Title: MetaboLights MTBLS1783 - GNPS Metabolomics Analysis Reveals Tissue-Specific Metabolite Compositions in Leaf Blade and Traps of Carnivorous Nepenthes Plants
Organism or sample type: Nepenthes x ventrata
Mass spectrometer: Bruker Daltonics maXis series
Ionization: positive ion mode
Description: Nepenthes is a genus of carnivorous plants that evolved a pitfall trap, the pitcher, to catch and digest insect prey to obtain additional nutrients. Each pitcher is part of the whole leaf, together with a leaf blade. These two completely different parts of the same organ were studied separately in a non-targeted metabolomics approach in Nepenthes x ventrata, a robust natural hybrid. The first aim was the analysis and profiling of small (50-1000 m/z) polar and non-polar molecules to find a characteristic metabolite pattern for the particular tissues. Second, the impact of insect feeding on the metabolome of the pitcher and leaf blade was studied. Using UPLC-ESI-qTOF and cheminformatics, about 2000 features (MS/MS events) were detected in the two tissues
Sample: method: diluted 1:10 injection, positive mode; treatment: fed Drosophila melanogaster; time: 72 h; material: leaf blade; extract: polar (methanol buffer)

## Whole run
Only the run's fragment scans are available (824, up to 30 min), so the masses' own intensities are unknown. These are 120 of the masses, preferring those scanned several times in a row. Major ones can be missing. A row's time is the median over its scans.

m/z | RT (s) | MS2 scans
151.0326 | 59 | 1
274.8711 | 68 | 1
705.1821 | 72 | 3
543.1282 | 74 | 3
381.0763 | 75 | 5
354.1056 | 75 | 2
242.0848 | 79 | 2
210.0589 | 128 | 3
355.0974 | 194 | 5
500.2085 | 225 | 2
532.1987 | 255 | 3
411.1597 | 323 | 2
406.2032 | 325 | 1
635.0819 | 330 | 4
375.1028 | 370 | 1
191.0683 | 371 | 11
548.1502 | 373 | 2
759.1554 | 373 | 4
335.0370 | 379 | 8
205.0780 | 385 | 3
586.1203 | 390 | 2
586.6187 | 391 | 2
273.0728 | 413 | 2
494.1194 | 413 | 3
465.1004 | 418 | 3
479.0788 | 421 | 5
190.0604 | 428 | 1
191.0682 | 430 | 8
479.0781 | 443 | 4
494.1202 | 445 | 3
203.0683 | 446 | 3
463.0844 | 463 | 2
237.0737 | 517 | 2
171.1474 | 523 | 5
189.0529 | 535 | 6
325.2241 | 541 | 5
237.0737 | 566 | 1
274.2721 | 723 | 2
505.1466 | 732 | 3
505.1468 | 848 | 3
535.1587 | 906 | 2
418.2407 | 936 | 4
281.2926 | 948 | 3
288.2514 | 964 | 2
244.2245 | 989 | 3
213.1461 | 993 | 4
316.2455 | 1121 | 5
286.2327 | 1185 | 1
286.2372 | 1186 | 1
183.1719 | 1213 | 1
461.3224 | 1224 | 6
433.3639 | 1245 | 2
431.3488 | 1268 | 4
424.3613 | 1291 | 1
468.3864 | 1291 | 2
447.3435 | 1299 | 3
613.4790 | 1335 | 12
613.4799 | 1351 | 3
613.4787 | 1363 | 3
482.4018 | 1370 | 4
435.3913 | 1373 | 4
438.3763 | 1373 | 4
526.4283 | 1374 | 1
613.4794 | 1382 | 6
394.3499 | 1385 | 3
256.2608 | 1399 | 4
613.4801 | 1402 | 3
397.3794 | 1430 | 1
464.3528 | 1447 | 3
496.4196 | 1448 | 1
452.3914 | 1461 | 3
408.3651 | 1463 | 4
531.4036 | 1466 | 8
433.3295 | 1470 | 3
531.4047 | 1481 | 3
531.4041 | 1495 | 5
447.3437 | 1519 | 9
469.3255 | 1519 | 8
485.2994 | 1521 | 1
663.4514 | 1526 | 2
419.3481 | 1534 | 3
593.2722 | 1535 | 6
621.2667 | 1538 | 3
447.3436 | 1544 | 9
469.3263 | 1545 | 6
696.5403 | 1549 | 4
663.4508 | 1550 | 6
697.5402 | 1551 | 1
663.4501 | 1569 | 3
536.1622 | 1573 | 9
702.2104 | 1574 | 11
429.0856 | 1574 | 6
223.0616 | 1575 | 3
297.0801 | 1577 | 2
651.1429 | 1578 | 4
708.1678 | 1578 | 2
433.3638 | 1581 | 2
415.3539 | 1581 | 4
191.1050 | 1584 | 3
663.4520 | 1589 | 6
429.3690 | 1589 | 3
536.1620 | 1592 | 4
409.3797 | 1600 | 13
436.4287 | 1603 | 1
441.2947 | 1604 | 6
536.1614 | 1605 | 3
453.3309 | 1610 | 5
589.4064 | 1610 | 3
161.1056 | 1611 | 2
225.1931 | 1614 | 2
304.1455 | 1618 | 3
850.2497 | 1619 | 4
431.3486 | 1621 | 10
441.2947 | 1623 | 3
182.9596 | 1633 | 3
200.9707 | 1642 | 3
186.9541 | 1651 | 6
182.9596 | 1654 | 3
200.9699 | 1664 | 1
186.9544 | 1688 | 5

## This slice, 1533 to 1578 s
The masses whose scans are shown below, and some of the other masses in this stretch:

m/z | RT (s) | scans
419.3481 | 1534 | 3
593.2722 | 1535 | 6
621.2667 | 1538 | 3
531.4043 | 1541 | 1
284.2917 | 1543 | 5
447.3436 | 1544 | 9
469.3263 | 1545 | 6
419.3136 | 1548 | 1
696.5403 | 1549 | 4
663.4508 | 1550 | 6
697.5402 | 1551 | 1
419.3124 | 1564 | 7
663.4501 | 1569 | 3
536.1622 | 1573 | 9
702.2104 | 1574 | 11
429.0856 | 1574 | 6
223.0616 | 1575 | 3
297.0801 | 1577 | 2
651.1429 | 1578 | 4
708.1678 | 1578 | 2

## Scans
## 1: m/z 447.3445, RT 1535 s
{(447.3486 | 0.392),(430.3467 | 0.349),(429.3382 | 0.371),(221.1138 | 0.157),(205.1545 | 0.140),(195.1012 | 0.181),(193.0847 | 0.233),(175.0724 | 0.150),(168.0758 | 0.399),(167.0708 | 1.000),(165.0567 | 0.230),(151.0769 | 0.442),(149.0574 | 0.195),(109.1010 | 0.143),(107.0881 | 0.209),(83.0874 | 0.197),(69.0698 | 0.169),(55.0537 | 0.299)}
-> Ion formula probably C28H47O4+.

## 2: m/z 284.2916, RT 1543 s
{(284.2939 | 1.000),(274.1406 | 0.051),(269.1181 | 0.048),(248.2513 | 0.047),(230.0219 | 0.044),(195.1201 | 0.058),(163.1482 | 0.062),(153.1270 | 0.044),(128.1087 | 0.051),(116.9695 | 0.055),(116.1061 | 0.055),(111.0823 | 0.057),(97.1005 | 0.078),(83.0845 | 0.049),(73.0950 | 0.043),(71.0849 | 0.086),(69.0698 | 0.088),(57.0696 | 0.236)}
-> Ion formula probably C18H38NO+.

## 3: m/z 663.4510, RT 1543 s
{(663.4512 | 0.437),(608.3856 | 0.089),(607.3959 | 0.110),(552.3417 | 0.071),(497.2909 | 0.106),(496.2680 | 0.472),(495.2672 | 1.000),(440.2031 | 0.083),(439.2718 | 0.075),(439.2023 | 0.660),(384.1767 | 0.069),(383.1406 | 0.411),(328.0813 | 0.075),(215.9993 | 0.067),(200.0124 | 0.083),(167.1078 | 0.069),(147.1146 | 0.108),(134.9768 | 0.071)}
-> [M+H]+ of C42H63O4P, probably Tris(2,4-di-tert-butylphenyl)phosphate, CC(C)(C)c1ccc(OP(=O)(Oc2ccc(C(C)(C)C)cc2C(C)(C)C)Oc2ccc(C(C)(C)C)cc2C(C)(C)C)c(C(C)(C)C)c1. This scan alone may not settle the call.
Candidates for C42H63O4P [M+H]+, with the chance of each: Tris(2,4-di-tert-butylphenyl)phosphate, CC(C)(C)c1ccc(OP(=O)(Oc2ccc(C(C)(C)C)cc2C(C)(C)C)Oc2ccc(C(C)(C)C)cc2C(C)(C)C)c(C(C)(C)C)c1, p=0.76 | tris(3,5-ditert-butylphenyl) phosphate, CC(C)(C)c1cc(OP(=O)(Oc2cc(C(C)(C)C)cc(C(C)(C)C)c2)Oc2cc(C(C)(C)C)cc(C(C)(C)C)c2)cc(C(C)(C)C)c1, p=0.03 | not listed, p=0.21
Peak formulas, by exact mass: 383.1406 C22H24O4P+ | 439.2023 C26H32O4P+ | 495.2672 C30H40O4P+ (loss of C12H24) | 663.4512 precursor

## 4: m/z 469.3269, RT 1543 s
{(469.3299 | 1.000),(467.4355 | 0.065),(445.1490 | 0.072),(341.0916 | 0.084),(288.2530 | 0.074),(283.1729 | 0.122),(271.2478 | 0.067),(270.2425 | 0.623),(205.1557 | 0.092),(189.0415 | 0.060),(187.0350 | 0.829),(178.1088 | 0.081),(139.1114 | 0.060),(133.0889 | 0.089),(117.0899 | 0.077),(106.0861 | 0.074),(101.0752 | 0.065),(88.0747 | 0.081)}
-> Ion formula probably C28H46NaO4+. This ion alone may not settle the call.
Peak formulas, by exact mass: 117.0899 C6H13O2+ | 139.1114 C9H15O+ | 187.0350 C9H8NaO3+ | 205.1557 C12H22NaO+ | 469.3299 precursor

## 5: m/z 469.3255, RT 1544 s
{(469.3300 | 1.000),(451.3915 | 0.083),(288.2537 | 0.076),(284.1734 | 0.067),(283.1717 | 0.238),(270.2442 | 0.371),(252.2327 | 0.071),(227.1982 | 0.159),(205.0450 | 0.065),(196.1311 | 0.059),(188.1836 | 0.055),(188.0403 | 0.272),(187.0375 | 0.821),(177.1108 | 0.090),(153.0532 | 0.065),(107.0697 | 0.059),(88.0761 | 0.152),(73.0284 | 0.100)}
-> Composition C28H46NaO4+; not identified further. This ion alone may not settle the call.

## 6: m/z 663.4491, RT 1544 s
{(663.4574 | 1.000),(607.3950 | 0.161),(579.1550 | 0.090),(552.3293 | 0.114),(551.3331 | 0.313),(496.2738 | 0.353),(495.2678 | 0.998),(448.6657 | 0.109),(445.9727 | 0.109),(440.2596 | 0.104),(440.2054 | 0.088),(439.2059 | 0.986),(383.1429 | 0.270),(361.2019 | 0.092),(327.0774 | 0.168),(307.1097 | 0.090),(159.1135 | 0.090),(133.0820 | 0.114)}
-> [M+H]+ of C42H63O4P, probably Tris(2,4-di-tert-butylphenyl)phosphate, CC(C)(C)c1ccc(OP(=O)(Oc2ccc(C(C)(C)C)cc2C(C)(C)C)Oc2ccc(C(C)(C)C)cc2C(C)(C)C)c(C(C)(C)C)c1.

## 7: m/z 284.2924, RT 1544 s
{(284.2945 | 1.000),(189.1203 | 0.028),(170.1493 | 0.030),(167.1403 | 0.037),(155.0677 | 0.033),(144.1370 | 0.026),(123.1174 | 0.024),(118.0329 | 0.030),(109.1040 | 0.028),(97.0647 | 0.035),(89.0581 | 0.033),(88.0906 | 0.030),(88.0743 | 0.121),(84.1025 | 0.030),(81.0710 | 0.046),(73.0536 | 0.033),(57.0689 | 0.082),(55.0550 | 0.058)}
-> Ion formula probably C18H38NO+.

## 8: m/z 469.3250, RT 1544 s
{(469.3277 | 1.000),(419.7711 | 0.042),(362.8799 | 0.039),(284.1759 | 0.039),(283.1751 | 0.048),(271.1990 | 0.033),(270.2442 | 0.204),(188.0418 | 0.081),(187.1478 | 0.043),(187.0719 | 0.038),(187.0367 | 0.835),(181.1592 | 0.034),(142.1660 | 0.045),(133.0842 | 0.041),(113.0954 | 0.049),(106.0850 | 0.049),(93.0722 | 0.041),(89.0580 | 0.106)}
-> Ion formula probably C28H46NaO4+. This ion alone may not settle the call.
Peak formulas, by exact mass: 113.0954 C7H13O+ | 181.1592 C12H21O+ | 187.0367 C9H8NaO3+ | 187.0719 C10H12NaO2+ | 187.1478 C14H19+ | 469.3277 precursor

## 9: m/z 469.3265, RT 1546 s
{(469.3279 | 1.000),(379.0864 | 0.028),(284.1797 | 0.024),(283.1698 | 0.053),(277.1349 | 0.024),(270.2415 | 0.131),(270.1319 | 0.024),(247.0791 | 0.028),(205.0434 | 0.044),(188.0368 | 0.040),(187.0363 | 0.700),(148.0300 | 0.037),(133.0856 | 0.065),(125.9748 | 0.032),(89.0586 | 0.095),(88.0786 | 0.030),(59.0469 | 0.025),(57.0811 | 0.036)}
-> Ion formula probably C28H46NaO4+. This ion alone may not settle the call.
Peak formulas, by exact mass: 187.0363 C9H8NaO3+ | 469.3279 precursor

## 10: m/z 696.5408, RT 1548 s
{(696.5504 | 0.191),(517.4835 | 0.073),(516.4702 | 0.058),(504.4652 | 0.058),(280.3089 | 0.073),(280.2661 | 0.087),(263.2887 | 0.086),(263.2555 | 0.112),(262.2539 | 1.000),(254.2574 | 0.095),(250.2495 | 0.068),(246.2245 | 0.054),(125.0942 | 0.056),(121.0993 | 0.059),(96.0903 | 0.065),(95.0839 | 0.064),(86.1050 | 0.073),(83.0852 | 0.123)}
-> Likely the lipid HexCer 34:3;O2 (C40H73NO8, [M+H]+).
Peak formulas, by exact mass: 83.0852 C6H11+ | 262.2539 C18H32N+ | 504.4652 C29H62NO5+ (loss of C11H12O3) | 517.4835 C31H65O5+ (loss of C9H9NO3)

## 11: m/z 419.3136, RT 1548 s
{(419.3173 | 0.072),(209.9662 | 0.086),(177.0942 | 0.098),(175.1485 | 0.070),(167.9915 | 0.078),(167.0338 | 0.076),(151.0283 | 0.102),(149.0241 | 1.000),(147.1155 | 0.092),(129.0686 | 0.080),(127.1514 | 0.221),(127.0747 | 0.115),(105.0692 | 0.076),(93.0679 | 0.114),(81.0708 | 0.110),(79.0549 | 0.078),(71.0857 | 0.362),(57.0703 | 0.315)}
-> C26H43O4+; most likely C26H42O4 as [M+H]+. No structure assigned.
Candidates for C26H42O4 [M+H]+, with the chance of each: Diisononyl phthalate, CC(C)CCCCCCOC(=O)c1ccccc1C(=O)OCCCCCCC(C)C, p=0.26 | Octyl decyl phthalate, CCCCCCCCCCOC(=O)c1ccccc1C(=O)OCCCCCCCC, p=0.05 | Bis(3,5,5-trimethylhexyl) phthalate, CC(CCOC(=O)c1ccccc1C(=O)OCCC(C)CC(C)(C)C)CC(C)(C)C, p=0.04 | not listed, p=0.65
Peak formulas, by exact mass: 57.0703 C4H9+ | 71.0857 C5H11+ | 79.0549 C6H7+ | 81.0708 C6H9+ | 105.0692 C8H9+ | 127.0747 C7H11O2+ | 129.0686 C10H9+ | 147.1155 C11H15+ | 149.0241 C8H5O3+ | 167.0338 C8H7O4+ | 175.1485 C13H19+ | 419.3173 precursor

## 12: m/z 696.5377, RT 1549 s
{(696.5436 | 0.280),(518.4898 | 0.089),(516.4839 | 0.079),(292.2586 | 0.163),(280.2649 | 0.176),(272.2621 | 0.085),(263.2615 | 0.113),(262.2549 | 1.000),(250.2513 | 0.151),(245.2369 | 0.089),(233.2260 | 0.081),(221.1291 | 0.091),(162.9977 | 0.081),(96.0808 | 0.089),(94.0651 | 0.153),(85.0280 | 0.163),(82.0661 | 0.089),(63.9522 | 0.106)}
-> Composition C40H74NO8+; not identified further. This scan alone may not settle the call.

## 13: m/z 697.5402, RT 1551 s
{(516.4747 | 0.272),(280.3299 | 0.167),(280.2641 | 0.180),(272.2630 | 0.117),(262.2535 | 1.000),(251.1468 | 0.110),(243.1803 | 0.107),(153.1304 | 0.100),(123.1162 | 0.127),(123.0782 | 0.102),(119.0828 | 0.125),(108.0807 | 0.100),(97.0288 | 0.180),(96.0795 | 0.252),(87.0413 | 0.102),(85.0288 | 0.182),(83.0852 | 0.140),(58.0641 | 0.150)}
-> Ion formula probably C40H74NO8+. The selected precursor is its M+1 isotope peak.

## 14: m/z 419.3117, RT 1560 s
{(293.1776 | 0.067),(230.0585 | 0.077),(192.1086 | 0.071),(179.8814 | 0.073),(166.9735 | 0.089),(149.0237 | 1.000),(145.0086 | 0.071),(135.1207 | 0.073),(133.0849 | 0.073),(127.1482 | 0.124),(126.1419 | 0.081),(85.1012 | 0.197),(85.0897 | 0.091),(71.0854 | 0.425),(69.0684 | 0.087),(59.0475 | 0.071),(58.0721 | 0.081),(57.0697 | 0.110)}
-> C26H43O4+; most likely C26H42O4 as [M+H]+. No structure assigned. Class: Benzene and substituted derivatives. This scan alone may not settle the call.
Candidates for C26H42O4 [M+H]+, with the chance of each: Diisononyl phthalate, CC(C)CCCCCCOC(=O)c1ccccc1C(=O)OCCCCCCC(C)C, p=0.06 | 2-(16-methylheptadecoxycarbonyl)benzoic acid, CC(C)CCCCCCCCCCCCCCCOC(=O)c1ccccc1C(=O)O, p=0.04 | Octyl decyl phthalate, CCCCCCCCCCOC(=O)c1ccccc1C(=O)OCCCCCCCC, p=0.03 | not listed, p=0.87
Peak formulas, by exact mass: 57.0697 C4H9+ | 71.0854 C5H11+ | 85.1012 C6H13+ | 127.1482 C9H19+ | 149.0237 C8H5O3+

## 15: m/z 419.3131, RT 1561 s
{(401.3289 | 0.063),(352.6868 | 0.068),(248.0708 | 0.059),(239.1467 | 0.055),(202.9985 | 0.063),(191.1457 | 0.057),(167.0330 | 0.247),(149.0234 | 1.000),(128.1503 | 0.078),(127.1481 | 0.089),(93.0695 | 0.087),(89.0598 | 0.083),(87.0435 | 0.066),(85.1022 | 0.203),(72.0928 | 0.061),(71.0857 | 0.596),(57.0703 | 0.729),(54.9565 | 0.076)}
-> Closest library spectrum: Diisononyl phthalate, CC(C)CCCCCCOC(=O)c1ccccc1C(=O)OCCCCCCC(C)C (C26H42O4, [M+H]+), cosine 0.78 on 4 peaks; too weak to name it. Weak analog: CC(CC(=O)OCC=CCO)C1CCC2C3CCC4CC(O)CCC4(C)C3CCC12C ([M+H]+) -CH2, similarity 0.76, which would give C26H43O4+. Formula candidates: C26H43O4+, score 0.75. Assuming C26H43O4+: fragments: 167.0330 C8H7O4+, 149.0234 C8H5O3+, 127.1481 C9H19+, 93.0695 C7H9+, 87.0435 C4H7O2+, 85.1022 C6H13+, 71.0857 C5H11+, 57.0703 C4H9+.

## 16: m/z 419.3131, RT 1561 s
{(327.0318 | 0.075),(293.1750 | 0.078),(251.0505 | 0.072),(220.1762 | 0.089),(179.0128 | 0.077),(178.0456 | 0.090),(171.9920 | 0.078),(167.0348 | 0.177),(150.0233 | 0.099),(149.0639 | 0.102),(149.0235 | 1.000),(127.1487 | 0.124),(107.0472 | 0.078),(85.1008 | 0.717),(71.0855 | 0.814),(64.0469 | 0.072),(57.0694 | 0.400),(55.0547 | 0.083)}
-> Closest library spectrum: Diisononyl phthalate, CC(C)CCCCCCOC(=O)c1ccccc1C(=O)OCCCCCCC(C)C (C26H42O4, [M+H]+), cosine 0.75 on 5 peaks; too weak to name it. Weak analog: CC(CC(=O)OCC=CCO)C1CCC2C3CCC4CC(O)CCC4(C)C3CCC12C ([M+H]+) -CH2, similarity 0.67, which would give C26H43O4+. No formula scored well. By mass alone: 127.1487 C9H19+, 85.1008 C6H13+, 71.0855 C5H11+, 57.0694 C4H9+, 55.0547 C4H7+.

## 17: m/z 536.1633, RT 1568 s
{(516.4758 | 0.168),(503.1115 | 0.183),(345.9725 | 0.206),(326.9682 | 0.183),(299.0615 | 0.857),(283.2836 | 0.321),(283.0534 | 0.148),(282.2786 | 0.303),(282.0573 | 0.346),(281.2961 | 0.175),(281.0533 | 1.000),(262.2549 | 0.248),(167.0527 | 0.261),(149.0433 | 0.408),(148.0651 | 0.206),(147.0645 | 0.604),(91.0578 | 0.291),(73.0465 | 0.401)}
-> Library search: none. No formula scored well.

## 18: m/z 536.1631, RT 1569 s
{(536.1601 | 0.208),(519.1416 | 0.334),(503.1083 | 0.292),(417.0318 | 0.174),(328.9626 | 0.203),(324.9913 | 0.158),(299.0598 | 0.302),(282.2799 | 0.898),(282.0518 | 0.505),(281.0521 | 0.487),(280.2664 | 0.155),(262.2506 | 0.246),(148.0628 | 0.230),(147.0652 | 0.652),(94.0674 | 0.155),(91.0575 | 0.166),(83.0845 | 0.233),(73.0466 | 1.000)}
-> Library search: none. No formula scored well. By mass alone: 83.0845 C6H11+.

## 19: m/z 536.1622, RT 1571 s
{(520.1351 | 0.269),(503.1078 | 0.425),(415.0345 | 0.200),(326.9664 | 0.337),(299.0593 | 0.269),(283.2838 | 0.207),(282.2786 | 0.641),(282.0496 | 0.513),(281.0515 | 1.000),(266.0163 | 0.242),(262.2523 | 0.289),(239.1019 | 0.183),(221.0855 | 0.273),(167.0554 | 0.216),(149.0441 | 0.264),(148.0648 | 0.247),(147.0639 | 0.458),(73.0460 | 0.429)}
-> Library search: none. No formula scored well.

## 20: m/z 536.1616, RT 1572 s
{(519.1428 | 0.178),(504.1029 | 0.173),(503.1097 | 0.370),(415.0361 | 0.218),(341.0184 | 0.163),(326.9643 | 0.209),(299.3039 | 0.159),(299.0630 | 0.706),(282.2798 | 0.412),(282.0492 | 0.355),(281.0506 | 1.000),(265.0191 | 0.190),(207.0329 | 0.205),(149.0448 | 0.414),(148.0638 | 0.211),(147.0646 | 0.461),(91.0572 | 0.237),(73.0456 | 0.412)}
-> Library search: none. No formula scored well.

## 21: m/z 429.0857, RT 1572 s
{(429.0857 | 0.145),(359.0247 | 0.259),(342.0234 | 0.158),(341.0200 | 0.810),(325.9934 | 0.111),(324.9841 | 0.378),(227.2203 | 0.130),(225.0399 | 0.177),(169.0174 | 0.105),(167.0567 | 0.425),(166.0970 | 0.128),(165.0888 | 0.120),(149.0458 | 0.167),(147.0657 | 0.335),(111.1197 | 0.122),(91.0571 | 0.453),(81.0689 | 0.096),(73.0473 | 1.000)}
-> Likely siloxane background ion. This scan alone may not settle the call.

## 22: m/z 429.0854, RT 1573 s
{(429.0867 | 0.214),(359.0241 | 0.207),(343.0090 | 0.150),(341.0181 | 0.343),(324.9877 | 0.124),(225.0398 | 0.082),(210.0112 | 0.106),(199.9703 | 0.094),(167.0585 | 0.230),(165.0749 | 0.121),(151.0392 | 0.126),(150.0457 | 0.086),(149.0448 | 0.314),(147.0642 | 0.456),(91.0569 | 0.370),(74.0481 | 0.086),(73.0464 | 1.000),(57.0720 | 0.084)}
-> Likely siloxane background ion. This scan alone may not settle the call.

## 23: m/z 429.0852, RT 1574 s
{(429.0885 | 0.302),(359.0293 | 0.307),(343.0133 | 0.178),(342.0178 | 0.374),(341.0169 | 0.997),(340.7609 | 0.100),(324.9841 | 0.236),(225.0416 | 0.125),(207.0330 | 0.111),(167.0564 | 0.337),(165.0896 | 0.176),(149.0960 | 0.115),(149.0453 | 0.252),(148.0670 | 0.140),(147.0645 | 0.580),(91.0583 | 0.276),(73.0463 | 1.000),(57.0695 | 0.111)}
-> Likely siloxane background ion. This scan alone may not settle the call.

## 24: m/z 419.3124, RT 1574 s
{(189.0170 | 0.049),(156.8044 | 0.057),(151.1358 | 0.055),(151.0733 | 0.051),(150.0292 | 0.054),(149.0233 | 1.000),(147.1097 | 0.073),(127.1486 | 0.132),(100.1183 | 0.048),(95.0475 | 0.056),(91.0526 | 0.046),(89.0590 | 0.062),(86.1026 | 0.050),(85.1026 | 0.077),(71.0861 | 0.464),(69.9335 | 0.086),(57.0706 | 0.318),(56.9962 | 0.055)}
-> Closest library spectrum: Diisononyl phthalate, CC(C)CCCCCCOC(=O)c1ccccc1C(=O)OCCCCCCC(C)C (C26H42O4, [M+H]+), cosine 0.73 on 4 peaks; too weak to name it. No formula scored well. By mass alone: 127.1486 C9H19+, 89.0590 C4H9O2+, 71.0861 C5H11+, 57.0706 C4H9+, 56.9962 C2HO2+.

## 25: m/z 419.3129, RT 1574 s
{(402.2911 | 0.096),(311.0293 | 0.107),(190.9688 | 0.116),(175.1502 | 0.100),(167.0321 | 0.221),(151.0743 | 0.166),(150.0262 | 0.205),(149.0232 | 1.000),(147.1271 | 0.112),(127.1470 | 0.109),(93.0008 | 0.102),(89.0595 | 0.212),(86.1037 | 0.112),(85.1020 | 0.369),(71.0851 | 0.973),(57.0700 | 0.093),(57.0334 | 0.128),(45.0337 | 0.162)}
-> C26H43O4+; most likely C26H42O4 as [M+H]+. No structure assigned.
Peak formulas, by exact mass: 45.0337 C2H5O+ | 57.0334 C3H5O+ | 57.0700 C4H9+ | 71.0851 C5H11+ | 85.1020 C6H13+ | 127.1470 C9H19+ | 149.0232 C8H5O3+ | 151.0743 C9H11O2+

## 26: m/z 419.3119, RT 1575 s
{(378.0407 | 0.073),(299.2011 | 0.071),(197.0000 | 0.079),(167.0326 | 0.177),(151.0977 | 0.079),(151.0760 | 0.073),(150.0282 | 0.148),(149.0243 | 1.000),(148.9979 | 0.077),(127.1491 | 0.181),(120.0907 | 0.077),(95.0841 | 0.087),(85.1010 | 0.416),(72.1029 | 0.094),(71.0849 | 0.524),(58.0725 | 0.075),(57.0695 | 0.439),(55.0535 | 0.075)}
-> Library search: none. No formula scored well. By mass alone: 127.1491 C9H19+, 85.1010 C6H13+, 71.0849 C5H11+, 57.0695 C4H9+, 55.0535 C4H7+.

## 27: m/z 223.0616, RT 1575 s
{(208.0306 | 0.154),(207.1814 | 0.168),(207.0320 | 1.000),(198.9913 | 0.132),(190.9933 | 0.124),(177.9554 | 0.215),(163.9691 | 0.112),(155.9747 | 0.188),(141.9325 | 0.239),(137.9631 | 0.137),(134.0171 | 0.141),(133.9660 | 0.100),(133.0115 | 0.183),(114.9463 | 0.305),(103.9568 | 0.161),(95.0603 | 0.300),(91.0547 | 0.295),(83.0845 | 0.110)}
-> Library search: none. No formula scored well. By mass alone: 95.0603 C5H7N2+, 91.0547 C7H7+, 83.0845 C6H11+.

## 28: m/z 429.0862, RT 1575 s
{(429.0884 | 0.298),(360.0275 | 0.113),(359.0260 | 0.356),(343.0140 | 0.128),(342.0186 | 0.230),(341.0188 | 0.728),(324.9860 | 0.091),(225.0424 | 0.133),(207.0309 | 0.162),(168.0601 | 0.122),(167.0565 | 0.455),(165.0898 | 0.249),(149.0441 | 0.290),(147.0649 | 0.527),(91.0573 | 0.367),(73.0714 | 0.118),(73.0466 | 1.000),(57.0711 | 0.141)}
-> Likely siloxane background ion. This scan alone may not settle the call.

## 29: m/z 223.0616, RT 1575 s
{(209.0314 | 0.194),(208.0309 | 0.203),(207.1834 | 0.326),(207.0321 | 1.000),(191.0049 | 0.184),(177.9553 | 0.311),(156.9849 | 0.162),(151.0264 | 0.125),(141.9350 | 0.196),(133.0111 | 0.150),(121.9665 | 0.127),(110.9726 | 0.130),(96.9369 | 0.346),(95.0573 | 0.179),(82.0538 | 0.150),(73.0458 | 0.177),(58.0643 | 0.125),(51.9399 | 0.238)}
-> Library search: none. No formula scored well. By mass alone: 58.0643 C3H8N+.

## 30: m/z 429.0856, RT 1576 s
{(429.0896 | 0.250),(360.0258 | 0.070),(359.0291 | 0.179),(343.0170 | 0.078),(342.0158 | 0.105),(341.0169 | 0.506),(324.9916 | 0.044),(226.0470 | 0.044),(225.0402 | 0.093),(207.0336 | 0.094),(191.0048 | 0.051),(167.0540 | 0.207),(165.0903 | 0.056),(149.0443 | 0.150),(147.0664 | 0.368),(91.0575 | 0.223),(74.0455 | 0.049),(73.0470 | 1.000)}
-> Likely siloxane background ion.

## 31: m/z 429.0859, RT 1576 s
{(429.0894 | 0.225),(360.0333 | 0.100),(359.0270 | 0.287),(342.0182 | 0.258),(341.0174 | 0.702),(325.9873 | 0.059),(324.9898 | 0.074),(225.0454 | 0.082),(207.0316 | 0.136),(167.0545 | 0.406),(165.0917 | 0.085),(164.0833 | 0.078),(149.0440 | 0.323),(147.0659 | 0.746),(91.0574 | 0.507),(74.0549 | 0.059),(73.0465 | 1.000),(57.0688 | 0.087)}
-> Likely siloxane background ion.

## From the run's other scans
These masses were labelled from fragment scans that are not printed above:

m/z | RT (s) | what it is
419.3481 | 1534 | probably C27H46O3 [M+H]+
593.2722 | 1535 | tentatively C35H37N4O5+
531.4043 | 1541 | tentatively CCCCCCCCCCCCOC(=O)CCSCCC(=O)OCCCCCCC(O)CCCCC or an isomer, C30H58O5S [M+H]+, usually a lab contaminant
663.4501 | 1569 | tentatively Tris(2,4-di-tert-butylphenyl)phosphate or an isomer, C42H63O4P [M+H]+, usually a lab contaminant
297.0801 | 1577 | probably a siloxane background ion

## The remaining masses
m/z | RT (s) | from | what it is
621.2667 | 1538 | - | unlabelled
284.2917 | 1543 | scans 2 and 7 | tentatively C18H38NO+
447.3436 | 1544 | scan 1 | tentatively C28H47O4+
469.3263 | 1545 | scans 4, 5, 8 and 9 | tentatively C28H46NaO4+
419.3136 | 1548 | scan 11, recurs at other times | probably C26H42O4 [M+H]+ (perhaps background, or a peak's tail)
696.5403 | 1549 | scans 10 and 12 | likely HexCer 34:3;O2, C40H73NO8 [M+H]+
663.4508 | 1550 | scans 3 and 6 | likely Tris(2,4-di-tert-butylphenyl)phosphate, C42H63O4P [M+H]+, usually a lab contaminant
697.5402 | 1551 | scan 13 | perhaps an isotope peak of C40H74NO8+
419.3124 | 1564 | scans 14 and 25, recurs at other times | probably C26H42O4 [M+H]+ (perhaps background, or a peak's tail)
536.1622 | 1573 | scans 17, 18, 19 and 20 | unlabelled
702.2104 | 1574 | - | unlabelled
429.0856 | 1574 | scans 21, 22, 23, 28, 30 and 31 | probably a siloxane background ion
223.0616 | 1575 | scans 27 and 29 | unlabelled
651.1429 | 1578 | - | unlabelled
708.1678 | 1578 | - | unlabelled